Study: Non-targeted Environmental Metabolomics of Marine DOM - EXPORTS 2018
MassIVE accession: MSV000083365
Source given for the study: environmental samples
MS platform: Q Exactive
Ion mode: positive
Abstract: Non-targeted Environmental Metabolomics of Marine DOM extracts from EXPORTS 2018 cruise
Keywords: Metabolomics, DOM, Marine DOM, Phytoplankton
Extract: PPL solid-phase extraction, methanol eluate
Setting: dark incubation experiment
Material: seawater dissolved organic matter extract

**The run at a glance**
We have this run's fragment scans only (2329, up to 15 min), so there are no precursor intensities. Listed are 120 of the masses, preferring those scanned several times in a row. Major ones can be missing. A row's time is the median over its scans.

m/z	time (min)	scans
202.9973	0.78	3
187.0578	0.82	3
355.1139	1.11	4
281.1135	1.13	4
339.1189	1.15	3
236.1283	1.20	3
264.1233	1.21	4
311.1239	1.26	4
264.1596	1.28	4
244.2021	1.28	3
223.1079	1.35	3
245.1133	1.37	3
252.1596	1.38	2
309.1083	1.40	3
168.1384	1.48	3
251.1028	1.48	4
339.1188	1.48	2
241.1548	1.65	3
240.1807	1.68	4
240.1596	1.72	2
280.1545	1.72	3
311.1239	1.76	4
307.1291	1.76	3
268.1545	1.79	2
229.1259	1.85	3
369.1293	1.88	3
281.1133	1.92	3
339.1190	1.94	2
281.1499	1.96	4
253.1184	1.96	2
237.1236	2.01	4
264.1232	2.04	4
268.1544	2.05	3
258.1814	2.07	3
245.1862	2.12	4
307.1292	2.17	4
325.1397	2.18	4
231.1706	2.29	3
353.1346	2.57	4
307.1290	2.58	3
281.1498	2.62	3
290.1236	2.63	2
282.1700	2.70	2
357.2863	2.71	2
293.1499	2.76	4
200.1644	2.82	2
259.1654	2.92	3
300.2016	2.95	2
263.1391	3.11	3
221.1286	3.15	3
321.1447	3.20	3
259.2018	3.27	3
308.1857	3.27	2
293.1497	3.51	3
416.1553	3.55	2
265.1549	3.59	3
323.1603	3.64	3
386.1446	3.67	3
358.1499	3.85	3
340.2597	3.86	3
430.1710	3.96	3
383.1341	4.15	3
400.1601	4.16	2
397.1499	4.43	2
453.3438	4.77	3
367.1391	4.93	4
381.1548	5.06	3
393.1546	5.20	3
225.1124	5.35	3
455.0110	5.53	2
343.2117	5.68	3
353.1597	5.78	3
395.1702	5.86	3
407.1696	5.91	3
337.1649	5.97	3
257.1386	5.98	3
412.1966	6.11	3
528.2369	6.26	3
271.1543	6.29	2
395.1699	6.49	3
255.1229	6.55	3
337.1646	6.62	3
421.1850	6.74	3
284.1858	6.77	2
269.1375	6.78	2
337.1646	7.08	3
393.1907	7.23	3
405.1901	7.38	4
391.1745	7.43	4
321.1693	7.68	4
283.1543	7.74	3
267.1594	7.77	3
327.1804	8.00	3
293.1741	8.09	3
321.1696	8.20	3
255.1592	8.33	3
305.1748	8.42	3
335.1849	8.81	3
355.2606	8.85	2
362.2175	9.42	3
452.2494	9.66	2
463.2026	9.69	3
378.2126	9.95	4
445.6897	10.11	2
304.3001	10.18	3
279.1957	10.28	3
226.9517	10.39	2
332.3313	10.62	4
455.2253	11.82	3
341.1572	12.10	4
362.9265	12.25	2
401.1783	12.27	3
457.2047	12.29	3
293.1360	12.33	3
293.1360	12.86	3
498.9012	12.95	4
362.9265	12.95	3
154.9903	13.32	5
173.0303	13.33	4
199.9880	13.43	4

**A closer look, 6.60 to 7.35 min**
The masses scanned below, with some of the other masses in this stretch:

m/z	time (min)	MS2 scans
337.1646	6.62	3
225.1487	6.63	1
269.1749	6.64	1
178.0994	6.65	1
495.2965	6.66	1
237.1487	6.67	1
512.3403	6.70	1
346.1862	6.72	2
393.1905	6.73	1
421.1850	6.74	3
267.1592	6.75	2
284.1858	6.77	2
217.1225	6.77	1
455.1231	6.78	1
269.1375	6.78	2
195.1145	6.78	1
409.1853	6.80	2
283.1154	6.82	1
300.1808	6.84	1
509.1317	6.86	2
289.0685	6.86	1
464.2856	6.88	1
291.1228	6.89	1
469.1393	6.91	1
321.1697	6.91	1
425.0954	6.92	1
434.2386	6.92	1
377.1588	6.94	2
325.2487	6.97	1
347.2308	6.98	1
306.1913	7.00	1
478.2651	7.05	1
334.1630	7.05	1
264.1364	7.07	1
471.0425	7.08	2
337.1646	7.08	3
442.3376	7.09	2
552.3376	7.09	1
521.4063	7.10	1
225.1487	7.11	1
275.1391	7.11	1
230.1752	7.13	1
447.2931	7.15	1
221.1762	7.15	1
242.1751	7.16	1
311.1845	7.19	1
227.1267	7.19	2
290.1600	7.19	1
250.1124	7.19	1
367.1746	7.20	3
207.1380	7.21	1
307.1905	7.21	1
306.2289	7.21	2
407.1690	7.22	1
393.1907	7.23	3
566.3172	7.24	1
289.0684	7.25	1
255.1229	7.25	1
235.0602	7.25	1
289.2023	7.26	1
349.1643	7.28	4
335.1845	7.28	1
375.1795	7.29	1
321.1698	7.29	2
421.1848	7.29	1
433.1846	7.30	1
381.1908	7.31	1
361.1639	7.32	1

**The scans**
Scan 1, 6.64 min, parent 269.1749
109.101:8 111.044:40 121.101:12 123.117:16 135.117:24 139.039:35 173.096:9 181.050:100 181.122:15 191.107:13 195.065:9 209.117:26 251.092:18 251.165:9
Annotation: Likely formula C15H24O4 ([M+H]+, ion C15H25O4+). Confidence 0.90.
Assigned peaks: m/z 109.101 C8H13+ | m/z 111.044 C6H7O2+ | m/z 121.101 C9H13+ | m/z 123.117 C9H15+ | m/z 135.117 C10H15+ | m/z 139.039 C7H7O3+ | m/z 173.096 C12H13O+ | m/z 181.122 C11H17O2+ | m/z 191.107 C12H15O2+ | m/z 209.117 C12H17O3+ | m/z 251.165 C15H23O3+

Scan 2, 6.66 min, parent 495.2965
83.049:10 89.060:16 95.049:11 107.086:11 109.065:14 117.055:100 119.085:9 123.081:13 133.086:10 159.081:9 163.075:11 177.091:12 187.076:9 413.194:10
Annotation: Ion formula probably C28H39N4O4+. This spectrum alone may not be enough to confirm it. Confidence 0.67.
Candidates for C28H38N4O4 [M+H]+, with the chance of each: O=C1CC2NCCCNCCCCN(CCCN1)C(=O)CCc1ccc(O)c(c1)Oc1ccc2cc1 (in silico) (0.11) | something else (0.89)
Assigned peaks: m/z 83.049 C5H7O+ | m/z 95.049 C6H7O+ | m/z 107.086 C8H11+ | m/z 109.065 C7H9O+ | m/z 117.055 C5H9O3+ | m/z 119.085 C9H11+ | m/z 159.081 C11H11O+ | m/z 163.075 C10H11O2+ | m/z 177.091 C11H13O2+ | m/z 187.076 C12H11O2+

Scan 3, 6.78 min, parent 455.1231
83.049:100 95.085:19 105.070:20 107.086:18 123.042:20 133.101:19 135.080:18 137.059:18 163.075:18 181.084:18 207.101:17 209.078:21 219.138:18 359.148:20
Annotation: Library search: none. Candidate ion formulas, none certain: C18H23N4O8S+, score 0.44. Small ions: 135.080 C9H11O+, 133.101 C10H13+, 107.086 C8H11+, 105.070 C8H9+, 95.085 C7H11+, 83.049 C5H7O+.

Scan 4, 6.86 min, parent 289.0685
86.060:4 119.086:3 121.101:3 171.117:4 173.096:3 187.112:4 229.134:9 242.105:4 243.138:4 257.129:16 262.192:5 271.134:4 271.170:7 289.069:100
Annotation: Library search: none. No formula scored well. Small ions: 121.101 C9H13+, 119.086 C9H11+, 86.060 C4H8NO+.

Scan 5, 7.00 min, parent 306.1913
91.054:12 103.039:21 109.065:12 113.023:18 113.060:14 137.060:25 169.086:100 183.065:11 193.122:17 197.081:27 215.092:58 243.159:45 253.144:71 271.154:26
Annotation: Ion formula probably C14H28NO6+. Confidence 0.54.
Assigned peaks: m/z 91.054 C7H7+ | m/z 103.039 C4H7O3+ | m/z 109.065 C7H9O+ | m/z 113.023 C5H5O3+ | m/z 113.060 C6H9O2+ | m/z 137.060 C8H9O2+ | m/z 193.122 C12H17O2+ | m/z 243.159 C13H23O4+ | m/z 253.144 C14H21O4+ | m/z 271.154 C14H23O5+

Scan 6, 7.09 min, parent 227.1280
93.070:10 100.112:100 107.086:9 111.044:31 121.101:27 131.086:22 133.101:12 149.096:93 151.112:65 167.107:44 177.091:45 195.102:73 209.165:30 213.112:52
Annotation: Likely formula C12H18O4 ([M+H]+, ion C12H19O4+). Confidence 0.97.
Assigned peaks: m/z 93.070 C7H9+ | m/z 107.086 C8H11+ | m/z 111.044 C6H7O2+ | m/z 121.101 C9H13+ | m/z 131.086 C10H11+ | m/z 133.101 C10H13+ | m/z 149.096 C10H13O+ | m/z 151.112 C10H15O+ | m/z 167.107 C10H15O2+ | m/z 177.091 C11H13O2+ | m/z 195.102 C11H15O3+ | m/z 213.112 C11H17O4+

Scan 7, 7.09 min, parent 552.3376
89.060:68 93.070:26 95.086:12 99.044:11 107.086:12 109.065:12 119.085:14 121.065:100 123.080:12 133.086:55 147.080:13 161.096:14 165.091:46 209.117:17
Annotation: Likely OCCOCCOCCOCCOCCOCCOCCOCCOCCOCCOc1ccccc1 (C26H46O11, [M+NH4]+). Confidence 0.71. Likely class: Phenol ethers.
Candidates for C26H46O11 [M+NH4]+, with the chance of each: OCCOCCOCCOCCOCCOCCOCCOCCOCCOCCOc1ccccc1 (0.71) | something else (0.29)
Assigned peaks: m/z 89.060 C4H9O2+ (*CCOCCO) | m/z 93.070 C7H9+ | m/z 95.086 C7H11+ | m/z 99.044 C5H7O2+ | m/z 107.086 C8H11+ | m/z 109.065 C7H9O+ (*COc1ccccc1) | m/z 119.085 C9H11+ | m/z 121.065 C8H9O+ (*CCOc1ccccc1) | m/z 133.086 C6H13O3+ (*CCOCCOCCO) | m/z 147.080 C10H11O+ | m/z 161.096 C11H13O+ | m/z 165.091 C10H13O2+ (*CCOCCOc1ccccc1) | m/z 209.117 C12H17O3+ (*CCOCCOCCOc1ccccc1)

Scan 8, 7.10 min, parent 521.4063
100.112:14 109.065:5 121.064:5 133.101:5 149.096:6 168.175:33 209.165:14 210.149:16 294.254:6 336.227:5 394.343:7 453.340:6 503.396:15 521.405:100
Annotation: Likely formula C29H52N4O4 ([M+H]+, ion C29H53N4O4+). Confidence 0.83.
Assigned peaks: m/z 100.112 C6H14N+ | m/z 109.065 C7H9O+ | m/z 121.064 C8H9O+ | m/z 133.101 C10H13+ | m/z 149.096 C10H13O+ | m/z 168.175 C11H22N+ | m/z 209.165 C12H21N2O+ | m/z 210.149 C12H20NO2+ | m/z 294.254 C17H32N3O+ | m/z 336.227 C18H30N3O3+ | m/z 394.343 C23H44N3O2+ | m/z 503.396 C29H51N4O3+ | m/z 521.405 C29H53N4O4+ precursor

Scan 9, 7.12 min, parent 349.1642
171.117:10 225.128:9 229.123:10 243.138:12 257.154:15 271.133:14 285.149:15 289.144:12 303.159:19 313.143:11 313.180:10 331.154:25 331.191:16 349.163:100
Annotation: Likely formula C19H24O6 ([M+H]+, ion C19H25O6+). Confidence 0.88.
Assigned peaks: m/z 171.117 C13H15+ | m/z 225.128 C16H17O+ | m/z 229.123 C15H17O2+ | m/z 243.138 C16H19O2+ | m/z 257.154 C17H21O2+ | m/z 271.133 C17H19O3+ | m/z 285.149 C18H21O3+ | m/z 289.144 C17H21O4+ | m/z 303.159 C18H23O4+ | m/z 313.143 C19H21O4+ | m/z 331.154 C19H23O5+ | m/z 349.163 C19H25O6+ precursor

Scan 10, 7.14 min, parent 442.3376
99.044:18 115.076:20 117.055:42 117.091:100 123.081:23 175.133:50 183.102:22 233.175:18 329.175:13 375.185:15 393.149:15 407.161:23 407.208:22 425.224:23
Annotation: [M+NH4]+ of C21H44O8; probably PPG (7), CC(O)COC(C)COC(C)COC(C)COC(C)COC(C)COC(C)CO or a near isomer. Confidence 0.74. Likely class: Organooxygen compounds.
Candidates for C21H44O8 [M+NH4]+, with the chance of each: PPG (7), CC(O)COC(C)COC(C)COC(C)COC(C)COC(C)COC(C)CO (0.16) | something else (0.84)
Assigned peaks: m/z 99.044 C5H7O2+ | m/z 115.076 C6H11O2+ | m/z 117.055 C5H9O3+ | m/z 117.091 C6H13O2+ | m/z 175.133 C9H19O3+ | m/z 183.102 C10H15O3+ | m/z 233.175 C12H25O4+

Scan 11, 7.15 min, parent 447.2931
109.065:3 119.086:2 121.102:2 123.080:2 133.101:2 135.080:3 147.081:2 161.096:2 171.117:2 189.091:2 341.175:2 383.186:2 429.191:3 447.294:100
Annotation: Elutes with scan 10, and together they fit one molecule, C21H44O8, as [M+NH4]+ there and [M+Na]+ here. So this ion is probably C21H44NaO8+.
Assigned peaks: m/z 109.065 C7H9O+ | m/z 119.086 C9H11+ | m/z 121.102 C9H13+ | m/z 133.101 C10H13+ | m/z 135.080 C9H11O+ | m/z 147.081 C10H11O+ | m/z 161.096 C11H13O+ | m/z 171.117 C13H15+ | m/z 189.091 C12H13O2+ | m/z 447.294 C21H44NaO8+ precursor

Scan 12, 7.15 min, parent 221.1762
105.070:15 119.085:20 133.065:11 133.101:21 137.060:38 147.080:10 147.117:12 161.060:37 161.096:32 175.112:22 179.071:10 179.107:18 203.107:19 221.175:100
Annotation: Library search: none. No formula scored well. Small ions: 147.117 C11H15+.

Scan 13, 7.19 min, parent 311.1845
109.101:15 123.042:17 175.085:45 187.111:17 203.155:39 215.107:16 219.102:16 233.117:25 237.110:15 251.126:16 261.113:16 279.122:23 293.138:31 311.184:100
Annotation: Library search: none. No formula scored well. Small ions: 109.101 C8H13+.

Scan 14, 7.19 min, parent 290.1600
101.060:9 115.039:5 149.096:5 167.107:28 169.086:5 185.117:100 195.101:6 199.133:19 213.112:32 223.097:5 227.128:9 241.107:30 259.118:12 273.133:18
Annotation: Likely formula C13H20O6 ([M+NH4]+, ion C13H24NO6+). Confidence 0.98.
Assigned peaks: m/z 101.060 C5H9O2+ | m/z 115.039 C5H7O3+ | m/z 149.096 C10H13O+ | m/z 167.107 C10H15O2+ | m/z 169.086 C9H13O3+ | m/z 185.117 C10H17O3+ | m/z 195.101 C11H15O3+ | m/z 199.133 C11H19O3+ | m/z 213.112 C11H17O4+ | m/z 223.097 C12H15O4+ | m/z 227.128 C12H19O4+ | m/z 241.107 C12H17O5+ | m/z 259.118 C12H19O6+ | m/z 273.133 C13H21O6+

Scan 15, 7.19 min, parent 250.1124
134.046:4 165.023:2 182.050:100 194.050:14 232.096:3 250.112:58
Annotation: [M+H]+ of C11H15N5S; best candidate, uncertain: N-(3-methylbut-2-enyl)-2-methylsulfanyl-7H-purin-6-amine, CSc1nc(NCC=C(C)C)c2[nH]cnc2n1. Confidence 0.61.
Candidates for C11H15N5S [M+H]+, with the chance of each: N-(3-methylbut-2-enyl)-2-methylsulfanyl-7H-purin-6-amine, CSc1nc(NCC=C(C)C)c2[nH]cnc2n1 (0.61) | something else (0.39)
Assigned peaks: m/z 134.046 C5H4N5+ | m/z 182.050 C6H8N5S+ | m/z 194.050 C7H8N5S+ | m/z 250.112 C11H16N5S+ precursor

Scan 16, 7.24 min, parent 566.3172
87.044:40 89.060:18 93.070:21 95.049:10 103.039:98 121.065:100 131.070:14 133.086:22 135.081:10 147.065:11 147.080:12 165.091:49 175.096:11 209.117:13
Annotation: [M+NH4]+ of C26H44O12; best candidate, uncertain: O=C(O)COCCOCCOCCOCCOCCOCCOCCOCCOCCOc1ccccc1. Confidence 0.55.
Candidates for C26H44O12 [M+NH4]+, with the chance of each: O=C(O)COCCOCCOCCOCCOCCOCCOCCOCCOCCOc1ccccc1 (0.55) | something else (0.45)
Assigned peaks: m/z 87.044 C4H7O2+ | m/z 89.060 C4H9O2+ | m/z 93.070 C7H9+ | m/z 95.049 C6H7O+ | m/z 103.039 C4H7O3+ | m/z 121.065 C8H9O+ | m/z 131.070 C6H11O3+ | m/z 133.086 C6H13O3+ | m/z 135.081 C9H11O+ | m/z 147.065 C6H11O4+ | m/z 147.080 C10H11O+ | m/z 165.091 C10H13O2+ | m/z 175.096 C8H15O4+ | m/z 209.117 C12H17O3+

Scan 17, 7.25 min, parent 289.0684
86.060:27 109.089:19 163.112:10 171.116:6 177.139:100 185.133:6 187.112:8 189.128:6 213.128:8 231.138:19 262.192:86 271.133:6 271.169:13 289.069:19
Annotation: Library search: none. No formula scored well. Small ions: 86.060 C4H8NO+.

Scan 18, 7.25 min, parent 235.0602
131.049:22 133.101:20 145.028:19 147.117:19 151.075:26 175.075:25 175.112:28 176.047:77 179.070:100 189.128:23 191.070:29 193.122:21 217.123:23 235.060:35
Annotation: The ion is C12H11O5+. Confidence 1.00.
Assigned peaks: m/z 131.049 C9H7O+ | m/z 145.028 C9H5O2+ | m/z 151.075 C9H11O2+ | m/z 176.047 C10H8O3+• | m/z 179.070 C10H11O3+ | m/z 191.070 C11H11O3+ | m/z 235.060 C12H11O5+ precursor

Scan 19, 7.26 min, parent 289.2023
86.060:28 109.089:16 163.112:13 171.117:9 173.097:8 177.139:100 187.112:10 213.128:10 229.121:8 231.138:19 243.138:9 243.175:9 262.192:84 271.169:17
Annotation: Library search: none. Candidate ion formulas, none certain: C16H25N4O+, score 0.27. Neutral losses: HCN to 262.192. Small ions: 86.060 C4H8NO+.

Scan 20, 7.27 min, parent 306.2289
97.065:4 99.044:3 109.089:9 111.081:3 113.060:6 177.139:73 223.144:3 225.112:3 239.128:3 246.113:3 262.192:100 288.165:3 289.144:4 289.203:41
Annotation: Ion formula probably C16H28N5O+. Confidence 0.62.
Assigned peaks: m/z 177.139 C11H17N2+ | m/z 262.192 C15H24N3O+ | m/z 289.203 C16H25N4O+

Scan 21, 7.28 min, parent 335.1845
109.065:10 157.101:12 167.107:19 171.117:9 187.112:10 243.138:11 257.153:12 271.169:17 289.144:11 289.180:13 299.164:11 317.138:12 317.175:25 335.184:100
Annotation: Ion formula probably C19H27O5+. This scan alone may not settle the call. Confidence 0.82.
Assigned peaks: m/z 109.065 C7H9O+ | m/z 157.101 C12H13+ | m/z 167.107 C10H15O2+ | m/z 171.117 C13H15+ | m/z 187.112 C13H15O+ | m/z 243.138 C16H19O2+ | m/z 257.153 C17H21O2+ | m/z 271.169 C18H23O2+ | m/z 289.144 C17H21O4+ | m/z 289.180 C18H25O3+ | m/z 299.164 C19H23O3+ | m/z 317.175 C19H25O4+ | m/z 335.184 C19H27O5+ precursor

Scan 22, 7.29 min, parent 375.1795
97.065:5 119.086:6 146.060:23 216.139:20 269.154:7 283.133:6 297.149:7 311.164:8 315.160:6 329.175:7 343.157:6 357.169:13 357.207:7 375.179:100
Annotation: The ion is C21H27O6+. This scan alone may not settle the call. Confidence 0.93.
Assigned peaks: m/z 97.065 C6H9O+ | m/z 119.086 C9H11+ | m/z 269.154 C18H21O2+ | m/z 283.133 C18H19O3+ | m/z 297.149 C19H21O3+ | m/z 311.164 C20H23O3+ | m/z 315.160 C19H23O4+ | m/z 329.175 C20H25O4+ | m/z 357.169 C21H25O5+ | m/z 375.179 C21H27O6+ precursor

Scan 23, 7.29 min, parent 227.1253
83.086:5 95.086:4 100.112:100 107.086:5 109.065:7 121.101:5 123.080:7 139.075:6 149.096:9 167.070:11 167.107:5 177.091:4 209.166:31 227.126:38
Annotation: Ion formula probably C10H20NaO4+. This spectrum alone may not be enough to confirm it. Some main peaks are unassigned, so the spectrum may be mixed.

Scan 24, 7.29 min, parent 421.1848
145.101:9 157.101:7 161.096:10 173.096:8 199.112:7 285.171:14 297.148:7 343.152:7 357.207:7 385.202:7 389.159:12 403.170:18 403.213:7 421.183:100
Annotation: Likely formula C22H28O8 ([M+H]+, ion C22H29O8+). This scan alone may not settle the call. Confidence 0.81.
Assigned peaks: m/z 145.101 C11H13+ | m/z 157.101 C12H13+ | m/z 161.096 C11H13O+ | m/z 173.096 C12H13O+ | m/z 199.112 C14H15O+ | m/z 297.148 C19H21O3+ | m/z 389.159 C21H25O7+ | m/z 421.183 C22H29O8+ precursor

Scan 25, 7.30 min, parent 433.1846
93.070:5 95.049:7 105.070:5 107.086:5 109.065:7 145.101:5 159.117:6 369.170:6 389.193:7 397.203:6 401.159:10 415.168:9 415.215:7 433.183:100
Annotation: Ion formula probably C23H29O8+. This scan alone may not settle the call. Confidence 0.80.
Assigned peaks: m/z 93.070 C7H9+ | m/z 95.049 C6H7O+ | m/z 105.070 C8H9+ | m/z 107.086 C8H11+ | m/z 109.065 C7H9O+ | m/z 145.101 C11H13+ | m/z 159.117 C12H15+ | m/z 369.170 C22H25O5+ | m/z 401.159 C22H25O7+ | m/z 433.183 C23H29O8+ precursor

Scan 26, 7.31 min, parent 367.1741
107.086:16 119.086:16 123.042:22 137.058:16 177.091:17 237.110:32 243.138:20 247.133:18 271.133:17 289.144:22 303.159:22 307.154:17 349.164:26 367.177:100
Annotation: Likely formula C19H26O7 ([M+H]+, ion C19H27O7+). Confidence 0.87.
Assigned peaks: m/z 107.086 C8H11+ | m/z 119.086 C9H11+ | m/z 177.091 C11H13O2+ | m/z 243.138 C16H19O2+ | m/z 247.133 C15H19O3+ | m/z 271.133 C17H19O3+ | m/z 289.144 C17H21O4+ | m/z 303.159 C18H23O4+ | m/z 307.154 C17H23O5+ | m/z 349.164 C19H25O6+ | m/z 367.177 C19H27O7+ precursor

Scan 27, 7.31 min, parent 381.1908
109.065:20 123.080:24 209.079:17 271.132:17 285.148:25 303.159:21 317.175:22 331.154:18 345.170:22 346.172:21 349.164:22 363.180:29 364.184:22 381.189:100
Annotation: Likely formula C20H28O7 ([M+H]+, ion C20H29O7+). Confidence 0.87.
Assigned peaks: m/z 109.065 C7H9O+ | m/z 271.132 C17H19O3+ | m/z 285.148 C18H21O3+ | m/z 303.159 C18H23O4+ | m/z 317.175 C19H25O4+ | m/z 331.154 C19H23O5+ | m/z 345.170 C20H25O5+ | m/z 349.164 C19H25O6+ | m/z 363.180 C20H27O6+ | m/z 381.189 C20H29O7+ precursor

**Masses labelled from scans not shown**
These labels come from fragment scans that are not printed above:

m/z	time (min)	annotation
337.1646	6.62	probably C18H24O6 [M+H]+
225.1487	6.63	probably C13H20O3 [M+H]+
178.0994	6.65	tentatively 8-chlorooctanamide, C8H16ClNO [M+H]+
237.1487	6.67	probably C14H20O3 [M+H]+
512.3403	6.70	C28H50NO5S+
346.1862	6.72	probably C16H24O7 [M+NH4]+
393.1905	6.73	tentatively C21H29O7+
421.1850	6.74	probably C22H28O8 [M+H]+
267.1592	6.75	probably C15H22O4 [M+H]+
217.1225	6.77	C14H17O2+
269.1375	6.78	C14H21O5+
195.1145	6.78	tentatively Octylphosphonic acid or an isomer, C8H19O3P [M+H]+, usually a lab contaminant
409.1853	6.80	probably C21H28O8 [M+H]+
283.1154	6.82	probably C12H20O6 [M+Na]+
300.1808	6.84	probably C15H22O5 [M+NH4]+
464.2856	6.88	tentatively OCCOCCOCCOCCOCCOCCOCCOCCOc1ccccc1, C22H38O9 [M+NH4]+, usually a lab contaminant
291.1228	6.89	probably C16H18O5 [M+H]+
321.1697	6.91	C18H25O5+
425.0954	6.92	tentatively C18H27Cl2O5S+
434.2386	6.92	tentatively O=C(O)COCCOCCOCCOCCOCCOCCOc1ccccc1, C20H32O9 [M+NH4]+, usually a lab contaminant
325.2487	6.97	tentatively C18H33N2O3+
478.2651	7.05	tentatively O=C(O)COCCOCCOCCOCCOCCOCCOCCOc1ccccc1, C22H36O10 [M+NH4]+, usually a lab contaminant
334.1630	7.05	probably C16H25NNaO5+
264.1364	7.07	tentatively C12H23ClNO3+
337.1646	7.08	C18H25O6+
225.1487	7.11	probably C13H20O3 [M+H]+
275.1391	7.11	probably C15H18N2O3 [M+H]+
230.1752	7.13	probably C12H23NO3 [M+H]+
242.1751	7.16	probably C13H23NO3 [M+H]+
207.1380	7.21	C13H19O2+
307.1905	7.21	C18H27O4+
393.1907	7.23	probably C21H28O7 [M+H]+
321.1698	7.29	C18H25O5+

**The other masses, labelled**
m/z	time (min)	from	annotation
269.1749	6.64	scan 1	probably C15H24O4 [M+H]+
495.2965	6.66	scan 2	tentatively C28H39N4O4+
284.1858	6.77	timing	probably [M+NH4]+ of the molecule that gives 267.1592 (C15H22O4)
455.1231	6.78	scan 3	not assigned
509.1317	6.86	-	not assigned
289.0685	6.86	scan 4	not assigned
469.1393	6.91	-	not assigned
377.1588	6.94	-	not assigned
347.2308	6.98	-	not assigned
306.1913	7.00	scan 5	tentatively C14H28NO6+
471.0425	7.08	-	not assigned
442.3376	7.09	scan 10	likely PPG (7) or an isomer, C21H44O8 [M+NH4]+, usually a lab contaminant
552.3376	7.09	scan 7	likely OCCOCCOCCOCCOCCOCCOCCOCCOCCOCCOc1ccccc1, C26H46O11 [M+NH4]+, usually a lab contaminant
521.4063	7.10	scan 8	probably C29H52N4O4 [M+H]+
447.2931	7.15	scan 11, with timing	probably [M+Na]+ of the molecule that gives 442.3376 (likely PPG (7) or an isomer), usually a lab contaminant
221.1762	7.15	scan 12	not assigned
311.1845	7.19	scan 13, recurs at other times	not assigned (perhaps background, or a peak's tail)
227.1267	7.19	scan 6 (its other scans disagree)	probably C12H18O4 [M+H]+
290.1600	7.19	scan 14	probably C13H20O6 [M+NH4]+
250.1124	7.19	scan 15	tentatively N-(3-methylbut-2-enyl)-2-methylsulfanyl-7H-purin-6-amine, C11H15N5S [M+H]+
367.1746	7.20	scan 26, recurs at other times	probably C19H26O7 [M+H]+ (perhaps background, or a peak's tail)
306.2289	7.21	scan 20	tentatively C16H28N5O+
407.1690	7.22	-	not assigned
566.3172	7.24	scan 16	tentatively O=C(O)COCCOCCOCCOCCOCCOCCOCCOCCOCCOc1ccccc1, C26H44O12 [M+NH4]+, usually a lab contaminant
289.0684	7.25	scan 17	not assigned
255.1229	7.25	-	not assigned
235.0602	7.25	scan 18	C12H11O5+
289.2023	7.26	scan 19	not assigned
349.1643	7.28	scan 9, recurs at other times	probably C19H24O6 [M+H]+ (perhaps background, or a peak's tail)
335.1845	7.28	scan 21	tentatively C19H27O5+
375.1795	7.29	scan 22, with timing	probably [M+H-H2O]+ of the molecule that gives 393.1907 (C21H28O7)
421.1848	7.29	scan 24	probably C22H28O8 [M+H]+
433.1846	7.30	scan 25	tentatively C23H29O8+
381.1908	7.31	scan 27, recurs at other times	probably C20H28O7 [M+H]+ (perhaps background, or a peak's tail)
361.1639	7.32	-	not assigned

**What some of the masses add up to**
- At 6.75 min, 2 masses probably come from one molecule, C15H22O4: 267.1592 [M+H]+ and 284.1858 [M+NH4]+.
- At 7.09 min, 2 masses probably come from one molecule, likely PPG (7) or an isomer (C21H44O8), usually a lab contaminant: 442.3376 [M+NH4]+ and 447.2931 [M+Na]+.
- At 7.23 min, 2 masses probably come from one molecule, C21H28O7: 393.1907 [M+H]+ and 375.1795 [M+H-H2O]+.